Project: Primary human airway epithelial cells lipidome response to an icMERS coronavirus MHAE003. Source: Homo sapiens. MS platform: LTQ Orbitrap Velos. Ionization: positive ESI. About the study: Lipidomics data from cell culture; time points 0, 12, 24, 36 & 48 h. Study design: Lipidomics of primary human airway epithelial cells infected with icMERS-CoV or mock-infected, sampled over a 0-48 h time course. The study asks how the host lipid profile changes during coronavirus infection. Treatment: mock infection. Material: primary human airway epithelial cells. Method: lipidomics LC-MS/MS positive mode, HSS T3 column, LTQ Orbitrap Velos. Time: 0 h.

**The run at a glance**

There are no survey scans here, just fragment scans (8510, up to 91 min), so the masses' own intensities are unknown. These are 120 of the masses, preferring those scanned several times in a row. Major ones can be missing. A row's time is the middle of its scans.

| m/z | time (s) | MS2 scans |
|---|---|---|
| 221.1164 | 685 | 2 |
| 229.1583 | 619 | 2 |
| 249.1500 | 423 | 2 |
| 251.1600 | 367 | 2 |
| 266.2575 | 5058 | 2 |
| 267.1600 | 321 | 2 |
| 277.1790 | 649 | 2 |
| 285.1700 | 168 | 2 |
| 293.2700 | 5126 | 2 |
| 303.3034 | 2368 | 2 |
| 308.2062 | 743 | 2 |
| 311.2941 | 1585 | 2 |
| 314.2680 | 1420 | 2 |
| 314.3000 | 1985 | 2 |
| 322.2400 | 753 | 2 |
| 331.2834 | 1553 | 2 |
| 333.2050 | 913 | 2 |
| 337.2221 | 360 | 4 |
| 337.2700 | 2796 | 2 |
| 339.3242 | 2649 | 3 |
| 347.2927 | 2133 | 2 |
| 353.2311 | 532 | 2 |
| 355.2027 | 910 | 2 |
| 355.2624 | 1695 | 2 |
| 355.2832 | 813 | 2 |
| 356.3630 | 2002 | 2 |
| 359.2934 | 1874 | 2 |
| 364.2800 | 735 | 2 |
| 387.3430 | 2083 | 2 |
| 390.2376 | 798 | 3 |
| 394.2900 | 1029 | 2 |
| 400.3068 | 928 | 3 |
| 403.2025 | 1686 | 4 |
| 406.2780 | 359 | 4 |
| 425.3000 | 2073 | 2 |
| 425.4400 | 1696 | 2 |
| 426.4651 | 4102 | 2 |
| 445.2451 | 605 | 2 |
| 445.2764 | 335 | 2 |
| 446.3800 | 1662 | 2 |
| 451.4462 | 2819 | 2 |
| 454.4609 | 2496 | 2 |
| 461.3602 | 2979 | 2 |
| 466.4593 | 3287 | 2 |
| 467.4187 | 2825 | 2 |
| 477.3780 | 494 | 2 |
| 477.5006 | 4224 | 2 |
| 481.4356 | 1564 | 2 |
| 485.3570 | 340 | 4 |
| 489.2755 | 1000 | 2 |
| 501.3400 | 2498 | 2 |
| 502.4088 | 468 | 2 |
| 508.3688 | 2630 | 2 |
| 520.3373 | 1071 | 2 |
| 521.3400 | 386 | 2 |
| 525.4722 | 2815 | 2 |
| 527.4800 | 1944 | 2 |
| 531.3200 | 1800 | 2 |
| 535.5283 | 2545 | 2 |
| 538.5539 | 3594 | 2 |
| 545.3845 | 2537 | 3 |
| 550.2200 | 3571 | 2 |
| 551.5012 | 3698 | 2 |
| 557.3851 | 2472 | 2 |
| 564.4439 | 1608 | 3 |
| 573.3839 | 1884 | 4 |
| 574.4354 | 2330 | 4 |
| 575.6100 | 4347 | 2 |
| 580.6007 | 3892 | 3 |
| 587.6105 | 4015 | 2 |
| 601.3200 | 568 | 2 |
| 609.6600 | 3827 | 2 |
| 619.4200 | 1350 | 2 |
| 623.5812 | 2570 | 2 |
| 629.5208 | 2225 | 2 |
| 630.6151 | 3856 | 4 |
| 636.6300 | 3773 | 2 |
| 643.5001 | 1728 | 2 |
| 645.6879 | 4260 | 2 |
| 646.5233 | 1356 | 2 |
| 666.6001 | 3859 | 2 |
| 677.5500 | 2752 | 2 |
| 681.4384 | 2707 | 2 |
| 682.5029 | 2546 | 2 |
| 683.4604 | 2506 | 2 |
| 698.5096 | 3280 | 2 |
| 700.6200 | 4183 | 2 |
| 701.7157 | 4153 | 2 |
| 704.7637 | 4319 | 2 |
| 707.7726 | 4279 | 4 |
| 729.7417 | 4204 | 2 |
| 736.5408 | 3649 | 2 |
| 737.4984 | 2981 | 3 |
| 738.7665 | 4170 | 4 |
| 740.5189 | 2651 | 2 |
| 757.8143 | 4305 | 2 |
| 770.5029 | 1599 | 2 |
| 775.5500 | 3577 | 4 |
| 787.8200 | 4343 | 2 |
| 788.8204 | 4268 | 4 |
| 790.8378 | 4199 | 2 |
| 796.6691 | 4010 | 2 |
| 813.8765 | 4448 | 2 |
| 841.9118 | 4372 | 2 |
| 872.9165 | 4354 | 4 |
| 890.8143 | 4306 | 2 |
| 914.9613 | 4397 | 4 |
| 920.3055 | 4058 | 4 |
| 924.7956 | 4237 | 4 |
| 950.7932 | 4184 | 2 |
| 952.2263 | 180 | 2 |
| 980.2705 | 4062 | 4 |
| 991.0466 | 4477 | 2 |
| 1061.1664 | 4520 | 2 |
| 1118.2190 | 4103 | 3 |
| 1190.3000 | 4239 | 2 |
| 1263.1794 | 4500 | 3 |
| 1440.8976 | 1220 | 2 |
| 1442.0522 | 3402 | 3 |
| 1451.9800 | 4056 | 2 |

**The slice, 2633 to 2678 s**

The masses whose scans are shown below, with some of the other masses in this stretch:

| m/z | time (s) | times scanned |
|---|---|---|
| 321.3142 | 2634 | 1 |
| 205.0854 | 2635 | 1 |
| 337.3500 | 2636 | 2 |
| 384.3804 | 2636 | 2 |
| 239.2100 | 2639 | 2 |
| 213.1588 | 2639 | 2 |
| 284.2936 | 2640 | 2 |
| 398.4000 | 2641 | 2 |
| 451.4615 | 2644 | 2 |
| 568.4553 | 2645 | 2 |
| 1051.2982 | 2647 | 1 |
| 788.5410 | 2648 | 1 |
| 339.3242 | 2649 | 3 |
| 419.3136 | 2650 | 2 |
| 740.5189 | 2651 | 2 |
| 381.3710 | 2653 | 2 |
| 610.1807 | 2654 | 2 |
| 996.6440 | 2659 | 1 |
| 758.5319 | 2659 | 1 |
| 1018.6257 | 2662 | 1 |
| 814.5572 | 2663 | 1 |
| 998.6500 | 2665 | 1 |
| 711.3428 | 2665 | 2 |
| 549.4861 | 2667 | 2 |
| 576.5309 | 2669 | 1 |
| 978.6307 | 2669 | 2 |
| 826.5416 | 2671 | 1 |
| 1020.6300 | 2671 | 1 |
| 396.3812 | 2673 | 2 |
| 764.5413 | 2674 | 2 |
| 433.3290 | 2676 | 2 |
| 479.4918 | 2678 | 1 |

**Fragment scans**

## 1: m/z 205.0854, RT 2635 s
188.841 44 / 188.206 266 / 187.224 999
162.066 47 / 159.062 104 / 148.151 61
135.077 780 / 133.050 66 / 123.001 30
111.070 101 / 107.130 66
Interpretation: Tentative composition C12H13O3+. This scan alone may not settle the call. Some main peaks are unassigned, so the spectrum may be mixed.

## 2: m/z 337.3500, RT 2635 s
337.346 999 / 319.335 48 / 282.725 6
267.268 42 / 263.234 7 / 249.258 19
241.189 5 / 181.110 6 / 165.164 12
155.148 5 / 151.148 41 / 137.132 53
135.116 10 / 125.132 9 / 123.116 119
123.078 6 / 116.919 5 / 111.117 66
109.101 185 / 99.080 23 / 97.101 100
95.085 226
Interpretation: Small ions: 137.132 C10H17+, 123.116 C9H15+, 111.117 C8H15+, 109.101 C8H13+, 97.101 C7H13+, 95.085 C7H11+.

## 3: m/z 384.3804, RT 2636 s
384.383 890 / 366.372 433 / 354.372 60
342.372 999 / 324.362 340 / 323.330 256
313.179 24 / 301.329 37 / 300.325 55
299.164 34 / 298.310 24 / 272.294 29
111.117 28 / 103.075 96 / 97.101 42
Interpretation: Tentative composition C24H50NO2+.
Fragment ions: 97.101 C7H13+; 103.075 C5H11O2+; 300.325 C19H42NO+ loss of C5H8O; 323.330 C22H43O+ loss of C2H7NO; 324.362 C22H46N+ loss of C2H4O2; 342.372 C22H48NO+ loss of C2H2O; 354.372 C23H48NO+ loss of CH2O; 366.372 C24H48NO+ loss of H2O; 384.383 C24H50NO2+ precursor

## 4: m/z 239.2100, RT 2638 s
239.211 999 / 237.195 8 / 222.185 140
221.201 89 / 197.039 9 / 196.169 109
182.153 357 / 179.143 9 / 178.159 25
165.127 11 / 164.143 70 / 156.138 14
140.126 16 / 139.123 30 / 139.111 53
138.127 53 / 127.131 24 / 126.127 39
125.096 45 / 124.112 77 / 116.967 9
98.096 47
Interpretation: Likely formula C14H26N2O ([M+H]+, ion C14H27N2O+).
Fragment ions: 98.096 C6H12N+; 124.112 C8H14N+; 125.096 C8H13O+; 126.127 C8H16N+; 138.127 C9H16N+; 139.111 C9H15O+; 139.123 C8H15N2+; 164.143 C11H18N+ loss of C3H9NO; 178.159 C12H20N+ loss of C2H7NO; 182.153 C11H20NO+ loss of C3H7N; 196.169 C12H22NO+ loss of C2H5N; 221.201 C14H25N2+ loss of H2O; 222.185 C14H24NO+ loss of NH3; 239.211 C14H27N2O+ precursor

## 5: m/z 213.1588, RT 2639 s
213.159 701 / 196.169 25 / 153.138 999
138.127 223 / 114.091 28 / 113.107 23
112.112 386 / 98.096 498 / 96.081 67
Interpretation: Likely formula C11H20N2O2 ([M+H]+, ion C11H21N2O2+).
Fragment ions: 96.081 C6H10N+; 98.096 C6H12N+; 112.112 C7H14N+; 138.127 C9H16N+ loss of C2H5NO2; 153.138 C9H17N2+ loss of C2H4O2; 213.159 C11H21N2O2+ precursor

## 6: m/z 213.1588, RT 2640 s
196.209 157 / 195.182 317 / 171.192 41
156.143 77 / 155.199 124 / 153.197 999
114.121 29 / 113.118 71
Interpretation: Composition C11H21N2O2+; not identified further. This scan alone may not settle the call. Some main peaks are unassigned, so the spectrum may be mixed.

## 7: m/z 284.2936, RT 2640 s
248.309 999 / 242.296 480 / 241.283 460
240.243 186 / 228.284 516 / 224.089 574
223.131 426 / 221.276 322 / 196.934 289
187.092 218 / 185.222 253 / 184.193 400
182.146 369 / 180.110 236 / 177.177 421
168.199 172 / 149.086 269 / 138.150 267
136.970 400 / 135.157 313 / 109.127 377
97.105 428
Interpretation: Composition C18H38NO+; not identified further. Some main peaks are unassigned, so the spectrum may be mixed.

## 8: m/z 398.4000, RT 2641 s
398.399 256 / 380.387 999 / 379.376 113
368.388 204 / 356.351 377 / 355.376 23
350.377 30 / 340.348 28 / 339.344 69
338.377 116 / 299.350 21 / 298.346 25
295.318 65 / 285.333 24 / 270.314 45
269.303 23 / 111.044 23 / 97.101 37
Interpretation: Tentative composition C25H52NO2+.
Fragment ions: 270.314 C18H40N+; 338.377 C23H48N+ loss of C2H4O2; 356.351 C22H46NO2+ loss of C3H6; 368.388 C24H50NO+ loss of CH2O; 380.387 C25H50NO+ loss of H2O; 398.399 C25H52NO2+ precursor

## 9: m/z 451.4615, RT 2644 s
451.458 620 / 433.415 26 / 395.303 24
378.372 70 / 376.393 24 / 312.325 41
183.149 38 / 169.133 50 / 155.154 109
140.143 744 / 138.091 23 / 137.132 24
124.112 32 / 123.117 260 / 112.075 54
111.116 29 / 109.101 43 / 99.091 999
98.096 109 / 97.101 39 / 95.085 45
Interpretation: Tentative composition C29H59N2O+.
Fragment ions: 95.085 C7H11+; 98.096 C6H12N+; 99.091 C5H11N2+; 109.101 C8H13+; 112.075 C6H10NO+; 123.117 C9H15+; 140.143 C9H18N+; 155.154 C9H19N2+; 169.133 C9H17N2O+; 312.325 C20H42NO+; 378.372 C25H48NO+ loss of C4H11N; 451.458 C29H59N2O+ precursor
Possible structures for C29H58N2O [M+H]+ (probability): 0.16 CCCCCCCCCCCCCCCCCCCC(=O)NC1CC(C)(C)NC(C)(C)C1 (in silico); 0.84 other

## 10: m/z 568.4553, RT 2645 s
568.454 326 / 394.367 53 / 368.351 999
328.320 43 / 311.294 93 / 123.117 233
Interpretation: Likely formula C33H61NO6 ([M+H]+, ion C33H62NO6+).
Fragment ions: 123.117 C9H15+; 311.294 C20H39O2+; 328.320 C20H42NO2+; 368.351 C23H46NO2+; 394.367 C25H48NO2+; 568.454 C33H62NO6+ precursor
Possible structures for C33H61NO6 [M+H]+ (probability): 0.21 CCCCCCCCCCCCCCCCCC(=O)OCCN1C(C)(C)CC(OC(=O)CCC(=O)O)CC1(C)C (in silico); 0.79 other

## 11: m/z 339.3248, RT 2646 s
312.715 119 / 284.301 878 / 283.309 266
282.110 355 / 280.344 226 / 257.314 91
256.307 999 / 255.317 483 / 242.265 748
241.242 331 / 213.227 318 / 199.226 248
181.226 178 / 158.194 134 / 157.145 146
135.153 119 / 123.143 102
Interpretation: Composition C22H43O2+; not identified further. This scan alone may not settle the call. Some main peaks are unassigned, so the spectrum may be mixed.

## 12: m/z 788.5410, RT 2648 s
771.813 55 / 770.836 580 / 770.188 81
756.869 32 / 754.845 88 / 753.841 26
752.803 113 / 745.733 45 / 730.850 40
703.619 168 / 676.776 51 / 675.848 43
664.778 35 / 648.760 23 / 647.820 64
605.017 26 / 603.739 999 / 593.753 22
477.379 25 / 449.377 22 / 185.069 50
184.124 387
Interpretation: Tentative composition C42H79NO10P+. Some main peaks are unassigned, so the spectrum may be mixed.

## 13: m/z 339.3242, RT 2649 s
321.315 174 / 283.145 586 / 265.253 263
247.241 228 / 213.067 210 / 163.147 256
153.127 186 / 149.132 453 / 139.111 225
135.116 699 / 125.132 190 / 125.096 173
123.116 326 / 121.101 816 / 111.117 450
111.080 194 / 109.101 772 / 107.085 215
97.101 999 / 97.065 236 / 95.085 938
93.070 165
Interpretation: Composition C22H43O2+; not identified further.
Fragment ions: 93.070 C7H9+; 95.085 C7H11+; 97.065 C6H9O+; 97.101 C7H13+; 107.085 C8H11+; 109.101 C8H13+; 111.080 C7H11O+; 111.117 C8H15+; 121.101 C9H13+; 123.116 C9H15+; 125.096 C8H13O+; 125.132 C9H17+; 135.116 C10H15+; 139.111 C9H15O+; 149.132 C11H17+; 153.127 C10H17O+; 163.147 C12H19+; 265.253 C18H33O+ loss of C4H10O; 321.315 C22H41O+ loss of H2O

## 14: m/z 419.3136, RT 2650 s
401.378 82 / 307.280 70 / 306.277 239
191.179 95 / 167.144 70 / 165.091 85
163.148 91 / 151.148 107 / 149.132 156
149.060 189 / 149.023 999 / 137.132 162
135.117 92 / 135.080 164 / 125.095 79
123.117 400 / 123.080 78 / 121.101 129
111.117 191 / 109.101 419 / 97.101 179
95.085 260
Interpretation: Tentative composition C26H43O4+.
Fragment ions: 95.085 C7H11+; 97.101 C7H13+; 109.101 C8H13+; 111.117 C8H15+; 121.101 C9H13+; 123.080 C8H11O+; 123.117 C9H15+; 125.095 C8H13O+; 135.080 C9H11O+; 135.117 C10H15+; 137.132 C10H17+; 149.023 C8H5O3+; 149.060 C9H9O2+; 149.132 C11H17+; 151.148 C11H19+; 163.148 C12H19+; 165.091 C10H13O2+; 167.144 C11H19O+; 191.179 C14H23+

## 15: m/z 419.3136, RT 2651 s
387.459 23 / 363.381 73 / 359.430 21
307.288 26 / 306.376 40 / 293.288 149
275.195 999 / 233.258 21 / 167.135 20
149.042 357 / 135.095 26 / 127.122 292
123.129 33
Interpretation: Composition C26H43O4+; not identified further. This scan alone may not settle the call. Some main peaks are unassigned, so the spectrum may be mixed.

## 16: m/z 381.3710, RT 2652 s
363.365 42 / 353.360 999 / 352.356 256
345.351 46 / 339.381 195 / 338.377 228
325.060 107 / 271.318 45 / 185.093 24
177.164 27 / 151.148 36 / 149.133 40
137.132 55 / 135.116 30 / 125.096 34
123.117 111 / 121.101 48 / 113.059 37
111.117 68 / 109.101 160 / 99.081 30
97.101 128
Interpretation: Small ions: 137.132 C10H17+, 123.117 C9H15+, 111.117 C8H15+, 109.101 C8H13+, 97.101 C7H13+.

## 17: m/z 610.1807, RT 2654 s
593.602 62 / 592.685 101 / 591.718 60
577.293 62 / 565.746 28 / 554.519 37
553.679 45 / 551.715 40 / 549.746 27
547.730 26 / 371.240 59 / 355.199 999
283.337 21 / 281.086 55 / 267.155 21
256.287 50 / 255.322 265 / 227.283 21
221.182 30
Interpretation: Likely siloxane background ion. This scan alone may not settle the call.

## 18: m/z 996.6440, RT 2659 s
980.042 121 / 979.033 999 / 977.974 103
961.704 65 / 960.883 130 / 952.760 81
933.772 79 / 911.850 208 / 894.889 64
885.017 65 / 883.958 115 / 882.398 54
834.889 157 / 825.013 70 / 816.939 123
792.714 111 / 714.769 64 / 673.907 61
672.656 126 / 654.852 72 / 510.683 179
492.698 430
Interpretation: Tentative composition C50H94NO18+. Another ion of the same compound would help confirm this. Some main peaks are unassigned, so the spectrum may be mixed.

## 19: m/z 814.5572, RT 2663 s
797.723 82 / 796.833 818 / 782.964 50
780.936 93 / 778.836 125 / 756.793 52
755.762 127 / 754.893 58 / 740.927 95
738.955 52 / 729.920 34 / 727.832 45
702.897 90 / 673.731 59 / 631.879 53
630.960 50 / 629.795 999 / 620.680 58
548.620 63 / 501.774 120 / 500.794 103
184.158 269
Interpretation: Tentative composition C44H81NO10P+. Another ion of the same compound would help confirm this. Some main peaks are unassigned, so the spectrum may be mixed.

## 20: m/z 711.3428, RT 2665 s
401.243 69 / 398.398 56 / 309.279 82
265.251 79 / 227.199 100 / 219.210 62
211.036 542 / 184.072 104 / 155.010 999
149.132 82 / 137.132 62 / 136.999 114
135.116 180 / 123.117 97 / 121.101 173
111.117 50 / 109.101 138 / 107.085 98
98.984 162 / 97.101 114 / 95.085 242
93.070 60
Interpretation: Small ions: 149.132 C11H17+, 137.132 C10H17+, 135.116 C10H15+, 123.117 C9H15+, 121.101 C9H13+, 109.101 C8H13+, 107.085 C8H11+, 97.101 C7H13+, 95.085 C7H11+, 93.070 C7H9+.

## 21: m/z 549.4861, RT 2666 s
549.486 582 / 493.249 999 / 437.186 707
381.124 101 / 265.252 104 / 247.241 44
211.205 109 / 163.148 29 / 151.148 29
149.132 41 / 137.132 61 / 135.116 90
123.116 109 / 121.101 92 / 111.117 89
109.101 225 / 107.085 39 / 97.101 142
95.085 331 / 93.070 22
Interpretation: Tentative composition C35H65O4+. Some main peaks are unassigned, so the spectrum may be mixed.

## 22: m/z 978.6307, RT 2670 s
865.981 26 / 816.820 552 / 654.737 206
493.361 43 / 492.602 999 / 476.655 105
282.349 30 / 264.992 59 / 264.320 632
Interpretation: Composition C50H92NO17+; not identified further. This scan alone may not settle the call. Some main peaks are unassigned, so the spectrum may be mixed.

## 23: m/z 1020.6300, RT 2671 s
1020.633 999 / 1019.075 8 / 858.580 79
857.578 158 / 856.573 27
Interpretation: Tentative composition C50H93NNaO18+. The selected precursor is its M+2 isotope peak.

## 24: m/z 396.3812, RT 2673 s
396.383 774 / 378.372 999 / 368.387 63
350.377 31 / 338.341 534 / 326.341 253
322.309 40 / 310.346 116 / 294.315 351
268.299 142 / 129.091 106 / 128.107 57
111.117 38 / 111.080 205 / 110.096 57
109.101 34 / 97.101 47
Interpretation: Tentative composition C25H50NO2+. This scan alone may not settle the call.
Fragment ions: 97.101 C7H13+; 110.096 C7H12N+; 111.080 C7H11O+; 128.107 C7H14NO+; 129.091 C7H13O2+; 268.299 C18H38N+; 294.315 C20H40N+; 310.346 C21H44N+ loss of C4H6O2; 322.309 C21H40NO+ loss of C4H10O; 326.341 C21H44NO+ loss of C4H6O; 338.341 C22H44NO+ loss of C3H6O; 368.387 C24H50NO+ loss of CO; 378.372 C25H48NO+ loss of H2O; 396.383 C25H50NO2+ precursor

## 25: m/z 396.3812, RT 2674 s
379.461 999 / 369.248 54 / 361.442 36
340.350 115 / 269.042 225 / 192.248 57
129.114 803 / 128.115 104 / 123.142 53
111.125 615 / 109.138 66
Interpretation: Tentative composition C25H50NO2+. This scan alone may not settle the call. Some main peaks are unassigned, so the spectrum may be mixed.

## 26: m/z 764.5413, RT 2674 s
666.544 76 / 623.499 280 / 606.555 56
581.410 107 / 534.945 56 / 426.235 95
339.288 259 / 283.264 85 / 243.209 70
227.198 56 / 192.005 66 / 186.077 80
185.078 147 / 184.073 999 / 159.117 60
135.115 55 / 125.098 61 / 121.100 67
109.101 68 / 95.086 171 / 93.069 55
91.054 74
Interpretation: Tentative composition C40H79NO10P+.
Fragment ions: 91.054 C7H7+; 93.069 C7H9+; 95.086 C7H11+; 109.101 C8H13+; 121.100 C9H13+; 159.117 C12H15+; 184.073 C5H15NO4P+; 192.005 C5H7NO5P+; 243.209 C18H27+; 283.264 C18H35O2+; 339.288 C21H39O3+; 623.499 C34H72O7P+; 666.544 C36H77NO7P+ loss of C4H2O3

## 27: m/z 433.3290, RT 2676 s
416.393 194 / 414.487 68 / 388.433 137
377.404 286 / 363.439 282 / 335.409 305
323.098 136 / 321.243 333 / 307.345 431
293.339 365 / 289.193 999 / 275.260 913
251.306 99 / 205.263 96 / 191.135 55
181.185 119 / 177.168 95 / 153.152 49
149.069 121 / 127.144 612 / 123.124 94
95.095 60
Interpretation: Tentative composition C27H45O4+. This scan alone may not settle the call. Some main peaks are unassigned, so the spectrum may be mixed.

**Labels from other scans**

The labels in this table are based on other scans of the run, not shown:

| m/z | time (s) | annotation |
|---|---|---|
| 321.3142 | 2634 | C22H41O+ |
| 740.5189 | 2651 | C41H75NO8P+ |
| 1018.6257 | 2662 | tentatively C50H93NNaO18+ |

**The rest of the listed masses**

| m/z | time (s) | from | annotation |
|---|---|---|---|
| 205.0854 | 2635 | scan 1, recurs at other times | tentatively C12H13O3+ (the spectrum may be mixed) (perhaps background, or a peak's tail) |
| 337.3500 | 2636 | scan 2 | unlabelled |
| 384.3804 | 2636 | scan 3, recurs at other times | tentatively C24H50NO2+ (perhaps background, or a peak's tail) |
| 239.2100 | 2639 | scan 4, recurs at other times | probably C14H26N2O [M+H]+ (perhaps background, or a peak's tail) |
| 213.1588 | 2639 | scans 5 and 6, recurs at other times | probably C11H20N2O2 [M+H]+ (perhaps background, or a peak's tail) |
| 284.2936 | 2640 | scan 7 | probably C18H38NO+ (the spectrum may be mixed) |
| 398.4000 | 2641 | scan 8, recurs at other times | tentatively C25H52NO2+ (perhaps background, or a peak's tail) |
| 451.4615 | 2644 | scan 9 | tentatively C29H59N2O+ |
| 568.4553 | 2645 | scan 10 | probably C33H61NO6 [M+H]+ |
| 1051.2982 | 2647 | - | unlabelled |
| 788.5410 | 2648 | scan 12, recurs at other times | tentatively C42H79NO10P+ (the spectrum may be mixed) (perhaps background, or a peak's tail) |
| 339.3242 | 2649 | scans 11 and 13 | probably C22H43O2+ (the spectrum may be mixed) |
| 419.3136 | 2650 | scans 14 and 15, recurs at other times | tentatively C26H43O4+ (perhaps background, or a peak's tail) |
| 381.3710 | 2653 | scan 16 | unlabelled |
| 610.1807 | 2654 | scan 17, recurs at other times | probably a siloxane background ion (perhaps background, or a peak's tail) |
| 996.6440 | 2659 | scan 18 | tentatively C50H94NO18+ (the spectrum may be mixed) |
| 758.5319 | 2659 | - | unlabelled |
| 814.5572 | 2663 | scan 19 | tentatively C44H81NO10P+ (the spectrum may be mixed) |
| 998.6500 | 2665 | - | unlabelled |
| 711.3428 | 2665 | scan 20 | unlabelled |
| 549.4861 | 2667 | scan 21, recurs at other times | tentatively C35H65O4+ (the spectrum may be mixed) (perhaps background, or a peak's tail) |
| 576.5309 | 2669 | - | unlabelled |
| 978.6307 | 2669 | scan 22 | probably C50H92NO17+ (the spectrum may be mixed) |
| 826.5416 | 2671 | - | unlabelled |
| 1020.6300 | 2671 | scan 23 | perhaps an isotope peak of C50H93NNaO18+ |
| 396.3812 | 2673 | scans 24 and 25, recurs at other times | tentatively C25H50NO2+ (perhaps background, or a peak's tail) |
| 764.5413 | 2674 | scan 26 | tentatively C40H79NO10P+ |
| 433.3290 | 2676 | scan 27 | tentatively C27H45O4+ (the spectrum may be mixed) |
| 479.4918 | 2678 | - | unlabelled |